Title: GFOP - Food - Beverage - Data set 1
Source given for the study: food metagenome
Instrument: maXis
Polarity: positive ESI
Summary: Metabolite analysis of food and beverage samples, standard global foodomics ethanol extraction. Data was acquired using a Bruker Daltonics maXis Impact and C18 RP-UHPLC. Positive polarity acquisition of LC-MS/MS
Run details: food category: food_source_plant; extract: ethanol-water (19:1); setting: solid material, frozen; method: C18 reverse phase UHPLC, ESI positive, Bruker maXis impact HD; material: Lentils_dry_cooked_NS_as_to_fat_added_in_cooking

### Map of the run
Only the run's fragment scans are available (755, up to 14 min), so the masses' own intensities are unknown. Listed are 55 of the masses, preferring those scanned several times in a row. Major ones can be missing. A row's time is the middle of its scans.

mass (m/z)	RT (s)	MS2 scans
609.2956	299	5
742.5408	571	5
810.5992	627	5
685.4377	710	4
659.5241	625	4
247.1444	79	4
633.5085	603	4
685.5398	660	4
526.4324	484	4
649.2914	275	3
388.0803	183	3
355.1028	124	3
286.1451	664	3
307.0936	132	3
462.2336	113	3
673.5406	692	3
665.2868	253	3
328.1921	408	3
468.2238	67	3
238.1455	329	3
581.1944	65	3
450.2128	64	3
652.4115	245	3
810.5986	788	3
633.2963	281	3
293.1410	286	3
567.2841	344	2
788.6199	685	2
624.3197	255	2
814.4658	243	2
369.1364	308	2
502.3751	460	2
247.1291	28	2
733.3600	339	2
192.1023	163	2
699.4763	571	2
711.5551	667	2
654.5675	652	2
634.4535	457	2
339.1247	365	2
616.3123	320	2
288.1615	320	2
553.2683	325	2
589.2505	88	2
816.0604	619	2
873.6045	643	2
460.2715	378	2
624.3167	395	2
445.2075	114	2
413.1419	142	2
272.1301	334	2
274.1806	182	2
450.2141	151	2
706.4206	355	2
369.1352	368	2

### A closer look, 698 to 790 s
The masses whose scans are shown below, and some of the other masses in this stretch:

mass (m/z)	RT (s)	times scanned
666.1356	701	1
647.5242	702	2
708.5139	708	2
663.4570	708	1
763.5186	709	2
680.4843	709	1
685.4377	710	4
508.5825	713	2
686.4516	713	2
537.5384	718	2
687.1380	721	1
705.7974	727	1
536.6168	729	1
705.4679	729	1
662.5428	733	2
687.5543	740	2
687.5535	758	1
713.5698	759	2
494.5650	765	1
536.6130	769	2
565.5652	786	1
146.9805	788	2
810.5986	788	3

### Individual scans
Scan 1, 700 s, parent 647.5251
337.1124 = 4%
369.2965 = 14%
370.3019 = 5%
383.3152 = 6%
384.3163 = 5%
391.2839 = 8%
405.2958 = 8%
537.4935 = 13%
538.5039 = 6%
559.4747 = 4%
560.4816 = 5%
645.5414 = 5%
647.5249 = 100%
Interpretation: C38H72NaO6+; most likely C38H72O6 as [M+Na]+. No structure assigned. (p = 0.93) Likely class: Glycerolipids.

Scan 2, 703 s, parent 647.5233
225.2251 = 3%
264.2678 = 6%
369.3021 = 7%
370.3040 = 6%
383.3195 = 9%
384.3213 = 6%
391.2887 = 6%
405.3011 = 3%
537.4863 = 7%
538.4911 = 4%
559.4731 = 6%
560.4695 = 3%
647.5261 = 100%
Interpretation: Peaks explained: 405.3011 C23H42NaO4+, 383.3195 C23H43O4+. C38H72NaO6+; most likely C38H72O6 as [M+Na]+. No structure assigned. (p = 0.95)

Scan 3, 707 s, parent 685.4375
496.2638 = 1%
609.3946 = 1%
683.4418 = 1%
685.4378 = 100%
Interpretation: Best ion formula, uncertain: C42H63NaO4P+. Another ion of the same compound would help confirm this.

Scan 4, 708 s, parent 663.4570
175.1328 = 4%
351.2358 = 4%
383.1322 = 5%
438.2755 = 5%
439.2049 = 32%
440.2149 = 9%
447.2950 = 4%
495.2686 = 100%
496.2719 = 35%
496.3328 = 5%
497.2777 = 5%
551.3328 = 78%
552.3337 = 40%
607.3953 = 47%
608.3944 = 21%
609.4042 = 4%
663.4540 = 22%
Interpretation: Putatively Tris(2,4-di-tert-butylphenyl)phosphate (C42H63O4P, [M+H]+): CC(C)(C)c1ccc(OP(=O)(Oc2ccc(C(C)(C)C)cc2C(C)(C)C)Oc2ccc(C(C)(C)C)cc2C(C)(C)C)c(C(C)(C)C)c1

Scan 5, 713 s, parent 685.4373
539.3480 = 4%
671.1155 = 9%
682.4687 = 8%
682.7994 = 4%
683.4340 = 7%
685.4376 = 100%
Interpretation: Appears at about the same time as scan 4, and together they fit one molecule, C42H63O4P, as [M+H]+ there and [M+Na]+ here. The ion is then C42H63NaO4P+.

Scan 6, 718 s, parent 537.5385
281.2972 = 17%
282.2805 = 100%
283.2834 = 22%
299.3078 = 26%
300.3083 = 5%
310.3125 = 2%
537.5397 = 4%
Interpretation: Tentatively N-[2-(hexadecanoylamino)ethyl]hexadecanamide, CCCCCCCCCCCCCCCC(=O)NCCNC(=O)CCCCCCCCCCCCCCC or a related isomer (C34H68N2O2, [M+H]+). (p = 0.68)

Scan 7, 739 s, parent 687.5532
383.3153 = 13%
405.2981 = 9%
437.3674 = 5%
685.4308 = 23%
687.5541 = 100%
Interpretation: Ion formula C41H76NaO6+; adduct and structure open. (p = 0.97)

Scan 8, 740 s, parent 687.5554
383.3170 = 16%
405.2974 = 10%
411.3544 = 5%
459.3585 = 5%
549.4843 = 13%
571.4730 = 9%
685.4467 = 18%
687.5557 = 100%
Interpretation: Best ion formula, uncertain: C41H76NaO6+. This scan alone may not settle the call. (p = 0.90)

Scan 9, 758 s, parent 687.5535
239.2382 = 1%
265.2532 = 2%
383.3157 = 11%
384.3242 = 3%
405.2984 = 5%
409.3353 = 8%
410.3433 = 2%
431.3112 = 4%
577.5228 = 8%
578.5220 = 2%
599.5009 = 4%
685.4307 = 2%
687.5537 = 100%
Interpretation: C41H76NaO6+; most likely C41H76O6 as [M+Na]+. No structure assigned. (p = 1.00)

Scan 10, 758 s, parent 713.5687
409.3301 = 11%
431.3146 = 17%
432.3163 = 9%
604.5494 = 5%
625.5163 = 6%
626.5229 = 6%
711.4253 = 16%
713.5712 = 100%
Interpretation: Best ion formula, uncertain: C43H78NaO6+.

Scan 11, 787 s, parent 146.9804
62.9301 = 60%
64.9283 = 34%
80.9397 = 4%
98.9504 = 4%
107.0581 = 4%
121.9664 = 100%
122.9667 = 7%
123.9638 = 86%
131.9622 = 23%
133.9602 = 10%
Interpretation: Likely inorganic or metal-containing ion. (p = 0.80)

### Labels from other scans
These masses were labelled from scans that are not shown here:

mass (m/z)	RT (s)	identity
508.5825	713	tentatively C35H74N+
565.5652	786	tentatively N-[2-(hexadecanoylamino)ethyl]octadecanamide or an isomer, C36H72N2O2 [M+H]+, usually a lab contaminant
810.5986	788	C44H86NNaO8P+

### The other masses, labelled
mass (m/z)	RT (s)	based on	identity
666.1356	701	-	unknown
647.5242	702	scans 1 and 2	probably C38H72O6 [M+Na]+
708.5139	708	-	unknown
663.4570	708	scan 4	putatively Tris(2,4-di-tert-butylphenyl)phosphate, C42H63O4P [M+H]+, usually a lab contaminant
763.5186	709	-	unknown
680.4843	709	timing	probably [M+NH4]+ of the molecule that gives 663.4570 (putatively Tris(2,4-di-tert-butylphenyl)phosphate), usually a lab contaminant
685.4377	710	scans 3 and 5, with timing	probably [M+Na]+ of the molecule that gives 663.4570 (putatively Tris(2,4-di-tert-butylphenyl)phosphate), usually a lab contaminant
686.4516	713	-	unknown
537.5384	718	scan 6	tentatively N-[2-(hexadecanoylamino)ethyl]hexadecanamide or an isomer, C34H68N2O2 [M+H]+, usually a lab contaminant
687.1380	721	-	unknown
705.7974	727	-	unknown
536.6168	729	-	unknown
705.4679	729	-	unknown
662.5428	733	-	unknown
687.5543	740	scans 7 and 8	C41H76NaO6+
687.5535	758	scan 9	probably C41H76O6 [M+Na]+
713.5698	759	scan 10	tentatively C43H78NaO6+
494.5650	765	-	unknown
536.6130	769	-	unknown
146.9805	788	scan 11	probably an inorganic or metal-containing ion

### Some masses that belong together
- At 708 s, 3 masses probably come from one molecule, putatively Tris(2,4-di-tert-butylphenyl)phosphate (C42H63O4P), usually a lab contaminant: 663.4570 [M+H]+, 685.4377 [M+Na]+ and 680.4843 [M+NH4]+.